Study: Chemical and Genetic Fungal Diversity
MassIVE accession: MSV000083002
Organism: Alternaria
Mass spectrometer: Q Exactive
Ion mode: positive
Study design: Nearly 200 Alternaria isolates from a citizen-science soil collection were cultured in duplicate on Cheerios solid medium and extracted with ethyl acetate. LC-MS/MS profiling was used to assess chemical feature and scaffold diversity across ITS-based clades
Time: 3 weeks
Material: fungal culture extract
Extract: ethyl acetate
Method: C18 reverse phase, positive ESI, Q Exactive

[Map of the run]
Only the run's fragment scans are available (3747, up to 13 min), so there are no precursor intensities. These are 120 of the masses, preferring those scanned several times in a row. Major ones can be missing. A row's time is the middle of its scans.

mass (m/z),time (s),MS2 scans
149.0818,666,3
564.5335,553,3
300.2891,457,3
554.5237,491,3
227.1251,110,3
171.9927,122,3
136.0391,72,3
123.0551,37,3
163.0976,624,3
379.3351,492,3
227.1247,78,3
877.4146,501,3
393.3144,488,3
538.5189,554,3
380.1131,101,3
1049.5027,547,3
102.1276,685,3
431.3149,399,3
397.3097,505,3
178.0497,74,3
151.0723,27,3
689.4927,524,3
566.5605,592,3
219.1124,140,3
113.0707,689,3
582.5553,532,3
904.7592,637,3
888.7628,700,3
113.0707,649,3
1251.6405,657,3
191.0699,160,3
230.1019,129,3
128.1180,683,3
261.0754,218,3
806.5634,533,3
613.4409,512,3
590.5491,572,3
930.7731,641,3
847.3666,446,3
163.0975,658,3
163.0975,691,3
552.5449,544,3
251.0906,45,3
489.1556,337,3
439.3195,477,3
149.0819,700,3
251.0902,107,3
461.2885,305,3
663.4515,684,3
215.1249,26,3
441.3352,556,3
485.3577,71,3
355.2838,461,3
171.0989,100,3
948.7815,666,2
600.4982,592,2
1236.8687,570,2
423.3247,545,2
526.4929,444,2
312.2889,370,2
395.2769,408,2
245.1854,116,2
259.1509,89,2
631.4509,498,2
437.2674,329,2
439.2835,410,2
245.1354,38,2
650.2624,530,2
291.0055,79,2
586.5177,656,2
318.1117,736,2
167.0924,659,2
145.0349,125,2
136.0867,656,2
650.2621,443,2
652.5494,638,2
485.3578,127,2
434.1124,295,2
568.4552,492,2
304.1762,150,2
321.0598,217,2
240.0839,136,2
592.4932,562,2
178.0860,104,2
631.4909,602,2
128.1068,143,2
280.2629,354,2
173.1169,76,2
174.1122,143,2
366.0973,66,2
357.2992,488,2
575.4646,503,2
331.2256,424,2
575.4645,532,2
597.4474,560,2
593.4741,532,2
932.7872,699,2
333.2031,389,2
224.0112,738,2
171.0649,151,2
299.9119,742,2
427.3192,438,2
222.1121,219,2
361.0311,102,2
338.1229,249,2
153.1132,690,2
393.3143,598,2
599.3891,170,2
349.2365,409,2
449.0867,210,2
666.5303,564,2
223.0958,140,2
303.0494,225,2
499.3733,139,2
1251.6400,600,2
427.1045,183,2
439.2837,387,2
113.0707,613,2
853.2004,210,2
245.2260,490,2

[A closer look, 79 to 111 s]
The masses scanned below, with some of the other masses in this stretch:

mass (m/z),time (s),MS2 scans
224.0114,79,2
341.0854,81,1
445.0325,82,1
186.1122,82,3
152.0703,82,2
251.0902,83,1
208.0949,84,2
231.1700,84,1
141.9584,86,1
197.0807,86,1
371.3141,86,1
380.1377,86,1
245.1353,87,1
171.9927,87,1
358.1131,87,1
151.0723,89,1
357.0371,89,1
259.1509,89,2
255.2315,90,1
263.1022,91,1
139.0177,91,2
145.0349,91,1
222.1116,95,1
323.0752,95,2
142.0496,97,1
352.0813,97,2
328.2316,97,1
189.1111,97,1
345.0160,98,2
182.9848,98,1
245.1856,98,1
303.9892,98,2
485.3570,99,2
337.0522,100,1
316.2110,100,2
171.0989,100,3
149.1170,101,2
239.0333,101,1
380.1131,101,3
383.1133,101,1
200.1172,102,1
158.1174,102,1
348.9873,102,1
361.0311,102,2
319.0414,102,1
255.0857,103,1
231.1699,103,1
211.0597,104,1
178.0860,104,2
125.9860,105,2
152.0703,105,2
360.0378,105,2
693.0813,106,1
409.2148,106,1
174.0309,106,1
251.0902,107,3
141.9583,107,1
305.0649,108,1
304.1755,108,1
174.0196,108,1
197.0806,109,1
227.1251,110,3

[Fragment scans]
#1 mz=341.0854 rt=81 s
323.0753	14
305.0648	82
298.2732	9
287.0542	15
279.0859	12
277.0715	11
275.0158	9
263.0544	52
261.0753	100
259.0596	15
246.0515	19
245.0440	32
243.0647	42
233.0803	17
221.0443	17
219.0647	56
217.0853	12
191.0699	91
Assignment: Composition C15H17O9+; not identified further.
Fragment ions: m/z 191.0699 C11H11O3+; m/z 217.0853 C13H13O3+; m/z 219.0647 C12H11O4+; m/z 221.0443 C11H9O5+; m/z 233.0803 C13H13O4+; m/z 243.0647 C14H11O4+; m/z 245.0440 C13H9O5+; m/z 246.0515 C13H10O5+•; m/z 259.0596 C14H11O5+; m/z 261.0753 C14H13O5+ (loss of CH4O4); m/z 263.0544 C13H11O6+ (loss of C2H6O3); m/z 279.0859 C14H15O6+ (loss of CH2O3); m/z 287.0542 C15H11O6+ (loss of 3 H2O); m/z 305.0648 C15H13O7+ (loss of 2 H2O); m/z 323.0753 C15H15O8+ (loss of H2O)

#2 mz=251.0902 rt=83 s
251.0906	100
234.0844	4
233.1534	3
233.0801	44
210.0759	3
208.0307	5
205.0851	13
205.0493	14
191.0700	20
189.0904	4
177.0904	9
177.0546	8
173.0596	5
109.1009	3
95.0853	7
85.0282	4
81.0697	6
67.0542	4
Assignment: Citrinin, CC1=C2C(=COC(C)C2C)C(=O)C(C(=O)O)=C1O; C13H14O5, [M+H]+. No standard was run.
Candidates for C13H14O5 [M+H]+, with the chance of each: Citrinin, CC1=C2C(=COC(C)C2C)C(=O)C(C(=O)O)=C1O: 1.00; something else: 0.00
Fragment ions: m/z 67.0542 C5H7+; m/z 81.0697 C6H9+; m/z 85.0282 C4H5O2+; m/z 95.0853 C7H11+; m/z 173.0596 C11H9O2+ (loss of C2H6O3); m/z 177.0546 C10H9O3+ (loss of C3H6O2); m/z 177.0904 C11H13O2+ (loss of C2H2O3); m/z 189.0904 C12H13O2+ (loss of CH2O3); m/z 191.0700 C11H11O3+ (loss of C2H4O2); m/z 205.0493 C11H9O4+ (loss of C2H6O); m/z 205.0851 C12H13O3+ (loss of CH2O2); m/z 233.0801 C13H13O4+ (loss of H2O); m/z 251.0906 C13H15O5+ precursor

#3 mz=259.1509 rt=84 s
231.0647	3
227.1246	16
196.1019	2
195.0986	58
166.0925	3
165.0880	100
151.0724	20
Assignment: Ion C9H19N6O3+, likely [M+H]+ of C9H18N6O3; structure open. Likely class: Triazines.
Candidates for C9H18N6O3 [M+H]+, with the chance of each: COCNc1nc(NCOC)nc(NCOC)n1: 0.45; COCNc1nc(N)nc(N(COC)COC)n1: 0.24; something else: 0.31
Fragment ions: m/z 165.0880 C6H9N6+; m/z 195.0986 C7H11N6O+; m/z 227.1246 C8H15N6O2+ (loss of CH4O)

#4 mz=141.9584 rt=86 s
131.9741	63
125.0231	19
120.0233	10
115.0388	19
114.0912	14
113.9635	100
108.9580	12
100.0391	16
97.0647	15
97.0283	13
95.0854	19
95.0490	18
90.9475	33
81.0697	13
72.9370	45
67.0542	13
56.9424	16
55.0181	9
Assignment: Reads as iron adduct ion (FeC3H4NO2+).

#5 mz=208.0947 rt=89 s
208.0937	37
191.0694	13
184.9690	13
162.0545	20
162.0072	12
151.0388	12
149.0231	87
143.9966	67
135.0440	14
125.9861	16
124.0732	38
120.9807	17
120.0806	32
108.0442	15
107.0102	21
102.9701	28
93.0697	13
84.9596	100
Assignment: Ion formula probably C9H15NNaO3+. This spectrum alone may not be enough to confirm it. Much of the strong signal is not assigned to this ion.

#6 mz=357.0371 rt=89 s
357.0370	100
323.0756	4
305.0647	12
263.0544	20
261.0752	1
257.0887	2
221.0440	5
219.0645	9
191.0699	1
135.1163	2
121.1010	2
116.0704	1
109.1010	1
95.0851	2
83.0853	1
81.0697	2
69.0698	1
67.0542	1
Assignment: [M+Na]+ of C13H16Cl2N2O4; best candidate, uncertain: CC(=O)Nc1ccc(C(O)C(CO)NC(=O)C(Cl)Cl)cc1. Likely class: Benzene and substituted derivatives. Another ion of the same compound would help confirm this.
Fragment ions: m/z 67.0542 C5H7+; m/z 69.0698 C5H9+; m/z 81.0697 C6H9+; m/z 83.0853 C6H11+; m/z 95.0851 C7H11+; m/z 109.1010 C8H13+; m/z 116.0704 C5H10NO2+; m/z 135.1163 C10H15+; m/z 191.0699 C11H11O3+; m/z 219.0645 C12H11O4+; m/z 221.0440 C9H11ClN2NaO+; m/z 257.0887 C12H14N2NaO3+ (loss of CH2Cl2O); m/z 261.0752 C12H15ClN2NaO+ (loss of CHClO3); m/z 263.0544 C11H13ClN2NaO2+ (loss of C2H3ClO2); m/z 357.0370 C13H16Cl2N2NaO4+ precursor

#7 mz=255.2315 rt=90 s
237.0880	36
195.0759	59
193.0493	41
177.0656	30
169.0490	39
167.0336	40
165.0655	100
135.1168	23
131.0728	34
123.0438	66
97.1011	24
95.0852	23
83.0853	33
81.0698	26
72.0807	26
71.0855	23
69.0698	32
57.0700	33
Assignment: Composition C16H31O2+; not identified further. Much of the strong signal is not assigned to this ion.

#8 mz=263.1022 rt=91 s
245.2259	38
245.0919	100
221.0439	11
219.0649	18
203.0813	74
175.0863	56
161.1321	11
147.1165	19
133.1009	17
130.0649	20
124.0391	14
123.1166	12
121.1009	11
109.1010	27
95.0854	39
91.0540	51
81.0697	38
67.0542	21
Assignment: Ion C13H15N2O4+, likely [M+H]+ of C13H14N2O4; structure open. Likely class: Carboxylic acids and derivatives.
Candidates for C13H14N2O4 [M+H]+, with the chance of each: O=C(O)CC1NC(=O)C(Cc2ccccc2)NC1=O: 0.46; something else: 0.54
Fragment ions: m/z 67.0542 C5H7+; m/z 81.0697 C6H9+; m/z 91.0540 C7H7+; m/z 95.0854 C7H11+; m/z 124.0391 C6H6NO2+; m/z 130.0649 C9H8N+; m/z 133.1009 C10H13+; m/z 147.1165 C11H15+; m/z 175.0863 C10H11N2O+ (loss of C3H4O3); m/z 203.0813 C11H11N2O2+ (loss of C2H4O2); m/z 219.0649 C12H11O4+ (loss of CH4N2); m/z 245.0919 C13H13N2O3+ (loss of H2O)

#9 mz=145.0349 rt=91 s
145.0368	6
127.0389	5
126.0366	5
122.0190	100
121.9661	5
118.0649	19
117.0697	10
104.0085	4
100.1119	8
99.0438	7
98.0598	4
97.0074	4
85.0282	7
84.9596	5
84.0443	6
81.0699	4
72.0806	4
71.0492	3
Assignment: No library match. Formula: undetermined. By mass alone: 99.0438 C5H7O2+, 85.0282 C4H5O2+, 84.0443 C4H6NO+.

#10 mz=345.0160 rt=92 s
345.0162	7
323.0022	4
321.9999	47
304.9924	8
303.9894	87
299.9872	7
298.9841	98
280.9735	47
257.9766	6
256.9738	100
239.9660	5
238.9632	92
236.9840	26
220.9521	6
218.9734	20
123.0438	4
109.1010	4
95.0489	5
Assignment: Likely inorganic or metal-containing ion.

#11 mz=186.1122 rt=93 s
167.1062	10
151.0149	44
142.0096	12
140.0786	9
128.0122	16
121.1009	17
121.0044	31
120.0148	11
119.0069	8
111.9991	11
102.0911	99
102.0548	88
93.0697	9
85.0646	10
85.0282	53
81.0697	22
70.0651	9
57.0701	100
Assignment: Composition C9H16NO3+; not identified further.
Fragment ions: m/z 57.0701 C4H9+; m/z 70.0651 C4H8N+; m/z 81.0697 C6H9+; m/z 85.0282 C4H5O2+; m/z 85.0646 C5H9O+; m/z 93.0697 C7H9+ (loss of C2H7NO3); m/z 102.0548 C4H8NO2+ (loss of C5H8O); m/z 102.0911 C5H12NO+ (loss of C4H4O2)

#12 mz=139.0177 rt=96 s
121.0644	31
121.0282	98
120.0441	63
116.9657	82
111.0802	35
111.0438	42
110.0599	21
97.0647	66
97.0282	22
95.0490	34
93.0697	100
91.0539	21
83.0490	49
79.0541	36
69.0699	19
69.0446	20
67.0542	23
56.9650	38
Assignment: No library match. Formula: undetermined.

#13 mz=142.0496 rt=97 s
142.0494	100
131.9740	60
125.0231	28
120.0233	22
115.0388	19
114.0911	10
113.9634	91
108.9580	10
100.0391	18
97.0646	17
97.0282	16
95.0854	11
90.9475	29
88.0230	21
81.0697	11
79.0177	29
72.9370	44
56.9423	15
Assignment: Composition C6H8NO3+; not identified further. A better scan would help confirm this. Much of the strong signal is not assigned to this ion.

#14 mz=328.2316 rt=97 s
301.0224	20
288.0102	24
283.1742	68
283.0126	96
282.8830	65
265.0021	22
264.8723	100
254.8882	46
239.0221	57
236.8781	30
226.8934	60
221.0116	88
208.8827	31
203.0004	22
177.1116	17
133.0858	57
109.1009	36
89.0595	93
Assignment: Ion formula probably C14H34NO7+. A better scan would help confirm this. Much of the strong signal is not assigned to this ion.

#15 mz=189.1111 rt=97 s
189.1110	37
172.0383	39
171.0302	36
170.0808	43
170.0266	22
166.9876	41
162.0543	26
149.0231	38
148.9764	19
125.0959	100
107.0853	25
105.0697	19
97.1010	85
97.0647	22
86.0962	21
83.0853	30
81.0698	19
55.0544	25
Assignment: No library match. Formula: undetermined. Losses from the precursor: CH2O2 + H2O to 125.0959. By mass alone: 125.0959 C8H13O+, 97.1010 C7H13+, 97.0647 C6H9O+, 86.0962 C5H12N+, 83.0853 C6H11+, 81.0698 C6H9+, 55.0544 C4H7+. Often a marker: 86.0962 (leucine or isoleucine immonium); isomers are possible.

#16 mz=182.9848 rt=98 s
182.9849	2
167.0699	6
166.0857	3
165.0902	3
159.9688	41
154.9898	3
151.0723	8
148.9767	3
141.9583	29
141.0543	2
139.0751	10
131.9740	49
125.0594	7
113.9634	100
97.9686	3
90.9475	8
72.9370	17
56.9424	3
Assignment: Likely inorganic or metal-containing ion.

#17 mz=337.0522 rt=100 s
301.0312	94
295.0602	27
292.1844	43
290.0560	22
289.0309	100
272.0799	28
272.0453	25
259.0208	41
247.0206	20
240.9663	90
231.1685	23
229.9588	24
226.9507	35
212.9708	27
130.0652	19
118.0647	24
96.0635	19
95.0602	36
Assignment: Likely metal adduct ion.

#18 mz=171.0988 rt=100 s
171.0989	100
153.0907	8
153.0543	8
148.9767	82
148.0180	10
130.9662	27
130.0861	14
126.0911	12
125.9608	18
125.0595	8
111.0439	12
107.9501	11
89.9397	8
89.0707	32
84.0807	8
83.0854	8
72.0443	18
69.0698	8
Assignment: Ion formula probably C5H11N6O+. This spectrum alone may not be enough to confirm it.

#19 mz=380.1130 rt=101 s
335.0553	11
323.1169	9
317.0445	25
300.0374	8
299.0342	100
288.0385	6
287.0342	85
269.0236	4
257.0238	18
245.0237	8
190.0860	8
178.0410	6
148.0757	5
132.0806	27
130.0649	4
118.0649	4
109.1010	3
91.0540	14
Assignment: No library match. Formula candidates: C21H18NO6+, score 0.14. Losses from the precursor: C2H7N to 335.0553. By mass alone: 132.0806 C9H10N+, 91.0540 C7H7+.

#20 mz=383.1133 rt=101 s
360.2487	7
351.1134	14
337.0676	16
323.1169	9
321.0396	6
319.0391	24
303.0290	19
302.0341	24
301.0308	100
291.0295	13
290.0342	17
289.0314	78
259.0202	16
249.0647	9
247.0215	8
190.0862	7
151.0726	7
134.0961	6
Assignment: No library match. Formula: undetermined. By mass alone: 134.0961 C9H12N+.

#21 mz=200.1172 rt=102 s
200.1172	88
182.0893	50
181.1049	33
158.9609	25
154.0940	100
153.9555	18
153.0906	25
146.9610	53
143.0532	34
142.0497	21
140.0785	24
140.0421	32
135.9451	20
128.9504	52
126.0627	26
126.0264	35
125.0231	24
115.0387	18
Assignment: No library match. Formula: undetermined. By mass alone: 142.0497 C6H8NO3+.

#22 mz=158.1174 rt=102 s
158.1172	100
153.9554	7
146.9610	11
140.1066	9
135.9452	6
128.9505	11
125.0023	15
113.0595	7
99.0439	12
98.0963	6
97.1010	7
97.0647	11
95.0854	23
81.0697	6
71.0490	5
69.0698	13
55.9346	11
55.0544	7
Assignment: Composition C8H16NO2+; not identified further.
Fragment ions: m/z 55.0544 C4H7+; m/z 69.0698 C5H9+ (loss of C3H7NO2); m/z 71.0490 C4H7O+ (loss of C4H9NO); m/z 81.0697 C6H9+ (loss of C2H7NO2); m/z 95.0854 C7H11+ (loss of CH5NO2); m/z 97.0647 C6H9O+ (loss of C2H7NO); m/z 97.1010 C7H13+ (loss of CH3NO2); m/z 99.0439 C5H7O2+ (loss of C3H9N); m/z 113.0595 C6H9O2+ (loss of C2H7N); m/z 158.1172 C8H16NO2+ precursor

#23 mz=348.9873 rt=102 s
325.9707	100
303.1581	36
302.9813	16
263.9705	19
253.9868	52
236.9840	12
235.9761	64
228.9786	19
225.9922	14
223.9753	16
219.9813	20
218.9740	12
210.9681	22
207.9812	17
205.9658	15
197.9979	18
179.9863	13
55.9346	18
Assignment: Likely inorganic or metal-containing ion.

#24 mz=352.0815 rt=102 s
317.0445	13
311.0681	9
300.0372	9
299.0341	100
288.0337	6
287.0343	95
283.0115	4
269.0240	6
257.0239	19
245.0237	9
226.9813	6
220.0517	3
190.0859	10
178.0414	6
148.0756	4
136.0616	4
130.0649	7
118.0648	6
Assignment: [M+NH4]+ of C13H16Cl2N2O4; best candidate, uncertain: CC(=O)Nc1ccc(C(O)C(CO)NC(=O)C(Cl)Cl)cc1. Likely class: Benzene and substituted derivatives.
Candidates for C13H16Cl2N2O4 [M+NH4]+, with the chance of each: CC(=O)Nc1ccc(C(O)C(CO)NC(=O)C(Cl)Cl)cc1: 0.67; CC(=O)Nc1cccc(C(O)C(CO)NC(=O)C(Cl)Cl)c1 (in silico): 0.03; something else: 0.30
Fragment ions: m/z 118.0648 C8H8N+; m/z 130.0649 C9H8N+; m/z 148.0756 C9H10NO+; m/z 178.0414 C10H9ClN+; m/z 190.0859 C11H12NO2+; m/z 245.0237 C10H11Cl2N2O+; m/z 257.0239 C11H11Cl2N2O+; m/z 269.0240 C12H11Cl2N2O+; m/z 287.0343 C12H13Cl2N2O2+; m/z 299.0341 C13H13Cl2N2O2+ (loss of 2 H2O + NH3); m/z 317.0445 C13H15Cl2N2O3+ (loss of H2O + NH3)

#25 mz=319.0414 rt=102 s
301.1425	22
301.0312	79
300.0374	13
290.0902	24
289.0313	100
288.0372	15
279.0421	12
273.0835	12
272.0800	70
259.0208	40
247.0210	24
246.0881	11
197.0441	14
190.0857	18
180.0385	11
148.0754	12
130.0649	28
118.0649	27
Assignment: Likely metal adduct ion.

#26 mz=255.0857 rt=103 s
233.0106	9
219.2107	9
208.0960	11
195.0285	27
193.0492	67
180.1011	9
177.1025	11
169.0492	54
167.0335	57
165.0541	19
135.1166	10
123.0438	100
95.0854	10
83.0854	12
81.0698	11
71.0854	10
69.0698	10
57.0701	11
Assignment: Ion C12H15O6+, likely [M+H]+ of C12H14O6; structure open.
Candidates for C12H14O6 [M+H]+, with the chance of each: CC(O)CC(=O)c1c(O)cc(O)cc1CC(=O)O (in silico): 0.11; something else: 0.89
Fragment ions: m/z 57.0701 C4H9+; m/z 69.0698 C5H9+; m/z 71.0854 C5H11+; m/z 81.0698 C6H9+; m/z 83.0854 C6H11+; m/z 95.0854 C7H11+; m/z 123.0438 C7H7O2+; m/z 165.0541 C9H9O3+ (loss of C3H6O3); m/z 167.0335 C8H7O4+ (loss of C4H8O2); m/z 169.0492 C8H9O4+ (loss of C4H6O2); m/z 193.0492 C10H9O4+ (loss of C2H6O2); m/z 195.0285 C9H7O5+ (loss of C3H8O)

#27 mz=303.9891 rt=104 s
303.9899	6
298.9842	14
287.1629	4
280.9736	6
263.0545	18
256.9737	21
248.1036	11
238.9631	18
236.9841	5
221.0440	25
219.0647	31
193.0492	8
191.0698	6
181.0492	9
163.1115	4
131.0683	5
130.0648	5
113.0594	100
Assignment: Ion formula probably C13H9Cl2NNaO2+. Another ion of the same compound would help confirm this.

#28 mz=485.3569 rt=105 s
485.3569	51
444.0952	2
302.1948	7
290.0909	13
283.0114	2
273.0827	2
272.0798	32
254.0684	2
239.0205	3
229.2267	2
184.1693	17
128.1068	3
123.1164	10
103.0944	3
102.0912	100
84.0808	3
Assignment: [M+H]+ of C26H48N2O6; best candidate, uncertain: CC1(C)CC(OC(=O)CCC(=O)OC2CC(C)(C)N(CCO)C(C)(C)C2)CC(C)(C)N1CCO.
Candidates for C26H48N2O6 [M+H]+, with the chance of each: CC1(C)CC(OC(=O)CCC(=O)OC2CC(C)(C)N(CCO)C(C)(C)C2)CC(C)(C)N1CCO: 0.69; CCON1C(C)(C)CC(OC(=O)CCC(=O)OC2CC(C)(C)N(OCC)C(C)(C)C2)CC1(C)C: 0.04; something else: 0.27
Fragment ions: m/z 102.0912 C5H12NO+; m/z 123.1164 C9H15+; m/z 184.1693 C11H22NO+; m/z 302.1948 C15H28NO5+; m/z 485.3569 C26H49N2O6+ precursor

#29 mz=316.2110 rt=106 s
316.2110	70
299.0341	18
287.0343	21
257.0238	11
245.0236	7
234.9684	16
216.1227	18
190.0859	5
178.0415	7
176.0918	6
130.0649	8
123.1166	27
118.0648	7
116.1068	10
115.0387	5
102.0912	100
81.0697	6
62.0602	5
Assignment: Tentatively COC(=O)CCC(=O)OCCN1C(C)(C)CC(O)CC1(C)C or a related isomer (C16H29NO5, [M+H]+).
Candidates for C16H29NO5 [M+H]+, with the chance of each: COC(=O)CCC(=O)OCCN1C(C)(C)CC(O)CC1(C)C: 0.12; C=C(CC(=O)OC)OOCCN1C(C)(C)CC(O)CC1(C)C: 0.03; something else: 0.85
Fragment ions: m/z 62.0602 C2H8NO+; m/z 81.0697 C6H9+; m/z 102.0912 C5H12NO+; m/z 115.0387 C5H7O3+; m/z 116.1068 C6H14NO+; m/z 118.0648 C8H8N+; m/z 123.1166 C9H15+; m/z 130.0649 C9H8N+; m/z 176.0918 C7H14NO4+; m/z 216.1227 C10H18NO4+; m/z 316.2110 C16H30NO5+ precursor

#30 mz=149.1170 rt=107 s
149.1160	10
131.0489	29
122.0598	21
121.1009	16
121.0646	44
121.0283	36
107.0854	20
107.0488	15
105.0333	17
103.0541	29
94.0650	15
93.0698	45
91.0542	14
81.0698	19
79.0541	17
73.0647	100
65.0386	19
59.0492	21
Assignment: Ion C7H17O3+, likely [M+H]+ of C7H16O3; structure open.

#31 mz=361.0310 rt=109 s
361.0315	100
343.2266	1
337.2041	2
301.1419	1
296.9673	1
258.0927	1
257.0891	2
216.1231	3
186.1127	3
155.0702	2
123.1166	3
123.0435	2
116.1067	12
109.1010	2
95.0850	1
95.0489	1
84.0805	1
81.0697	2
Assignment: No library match. Formula: undetermined. By mass alone: 155.0702 C8H11O3+, 123.1166 C9H15+, 123.0435 C7H7O2+, 116.1067 C6H14NO+, 109.1010 C8H13+, 95.0850 C7H11+, 95.0489 C6H7O+, 84.0805 C5H10N+, 81.0697 C6H9+.

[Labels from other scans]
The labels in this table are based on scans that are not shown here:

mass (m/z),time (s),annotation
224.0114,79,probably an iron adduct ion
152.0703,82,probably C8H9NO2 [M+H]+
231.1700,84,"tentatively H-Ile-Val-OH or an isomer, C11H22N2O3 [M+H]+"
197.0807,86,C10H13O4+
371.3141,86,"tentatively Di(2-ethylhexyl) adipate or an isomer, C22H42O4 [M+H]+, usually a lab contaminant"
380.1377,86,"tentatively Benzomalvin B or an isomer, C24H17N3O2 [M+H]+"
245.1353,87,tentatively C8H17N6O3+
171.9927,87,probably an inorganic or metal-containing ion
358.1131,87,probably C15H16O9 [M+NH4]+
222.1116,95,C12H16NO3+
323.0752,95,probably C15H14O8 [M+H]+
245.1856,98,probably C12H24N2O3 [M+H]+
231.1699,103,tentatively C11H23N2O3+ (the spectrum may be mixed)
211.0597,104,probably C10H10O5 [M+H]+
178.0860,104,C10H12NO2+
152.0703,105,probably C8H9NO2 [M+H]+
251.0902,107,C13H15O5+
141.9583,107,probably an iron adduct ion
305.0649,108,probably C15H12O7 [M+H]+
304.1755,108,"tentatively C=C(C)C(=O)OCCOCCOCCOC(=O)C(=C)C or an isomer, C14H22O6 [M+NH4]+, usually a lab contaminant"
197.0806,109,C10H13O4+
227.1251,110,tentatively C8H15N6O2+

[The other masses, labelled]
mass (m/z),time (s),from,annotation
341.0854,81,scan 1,C15H17O9+
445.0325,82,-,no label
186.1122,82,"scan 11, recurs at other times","C9H16NO3+ (perhaps background, or a peak's tail)"
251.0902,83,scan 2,"Citrinin, C13H14O5 [M+H]+"
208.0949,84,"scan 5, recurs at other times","tentatively C9H15NNaO3+ (the spectrum may be mixed) (perhaps background, or a peak's tail)"
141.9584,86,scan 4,probably an iron adduct ion
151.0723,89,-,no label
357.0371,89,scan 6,"tentatively CC(=O)Nc1ccc(C(O)C(CO)NC(=O)C(Cl)Cl)cc1, C13H16Cl2N2O4 [M+Na]+"
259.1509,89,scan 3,probably C9H18N6O3 [M+H]+
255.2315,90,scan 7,probably C16H31O2+ (the spectrum may be mixed)
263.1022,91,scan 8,probably C13H14N2O4 [M+H]+
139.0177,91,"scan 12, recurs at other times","no label (perhaps background, or a peak's tail)"
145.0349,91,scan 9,no label
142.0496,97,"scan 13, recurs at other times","probably C6H8NO3+ (the spectrum may be mixed) (perhaps background, or a peak's tail)"
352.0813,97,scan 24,"tentatively CC(=O)Nc1ccc(C(O)C(CO)NC(=O)C(Cl)Cl)cc1, C13H16Cl2N2O4 [M+NH4]+"
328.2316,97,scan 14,tentatively C14H34NO7+ (the spectrum may be mixed)
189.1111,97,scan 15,no label
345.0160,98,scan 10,probably an inorganic or metal-containing ion
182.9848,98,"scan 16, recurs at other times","probably an inorganic or metal-containing ion (perhaps background, or a peak's tail)"
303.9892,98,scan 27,tentatively C13H9Cl2NNaO2+
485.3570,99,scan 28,"tentatively CC1(C)CC(OC(=O)CCC(=O)OC2CC(C)(C)N(CCO)C(C)(C)C2)CC(C)(C)N1CCO, C26H48N2O6 [M+H]+, usually a lab contaminant"
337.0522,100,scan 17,probably a metal adduct ion
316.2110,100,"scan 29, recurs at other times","tentatively COC(=O)CCC(=O)OCCN1C(C)(C)CC(O)CC1(C)C or an isomer, C16H29NO5 [M+H]+, usually a lab contaminant (perhaps background, or a peak's tail)"
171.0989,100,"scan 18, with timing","tentatively C5H11N6O+, though it may just be [M+Na]+ of the molecule that gives 149.1170 (C7H16O3)"
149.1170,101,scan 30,probably C7H16O3 [M+H]+
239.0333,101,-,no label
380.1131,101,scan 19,no label
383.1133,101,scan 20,no label
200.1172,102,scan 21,no label
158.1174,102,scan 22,C8H16NO2+
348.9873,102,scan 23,probably an inorganic or metal-containing ion
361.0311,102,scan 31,no label
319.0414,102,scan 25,probably a metal adduct ion
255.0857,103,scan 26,probably C12H14O6 [M+H]+
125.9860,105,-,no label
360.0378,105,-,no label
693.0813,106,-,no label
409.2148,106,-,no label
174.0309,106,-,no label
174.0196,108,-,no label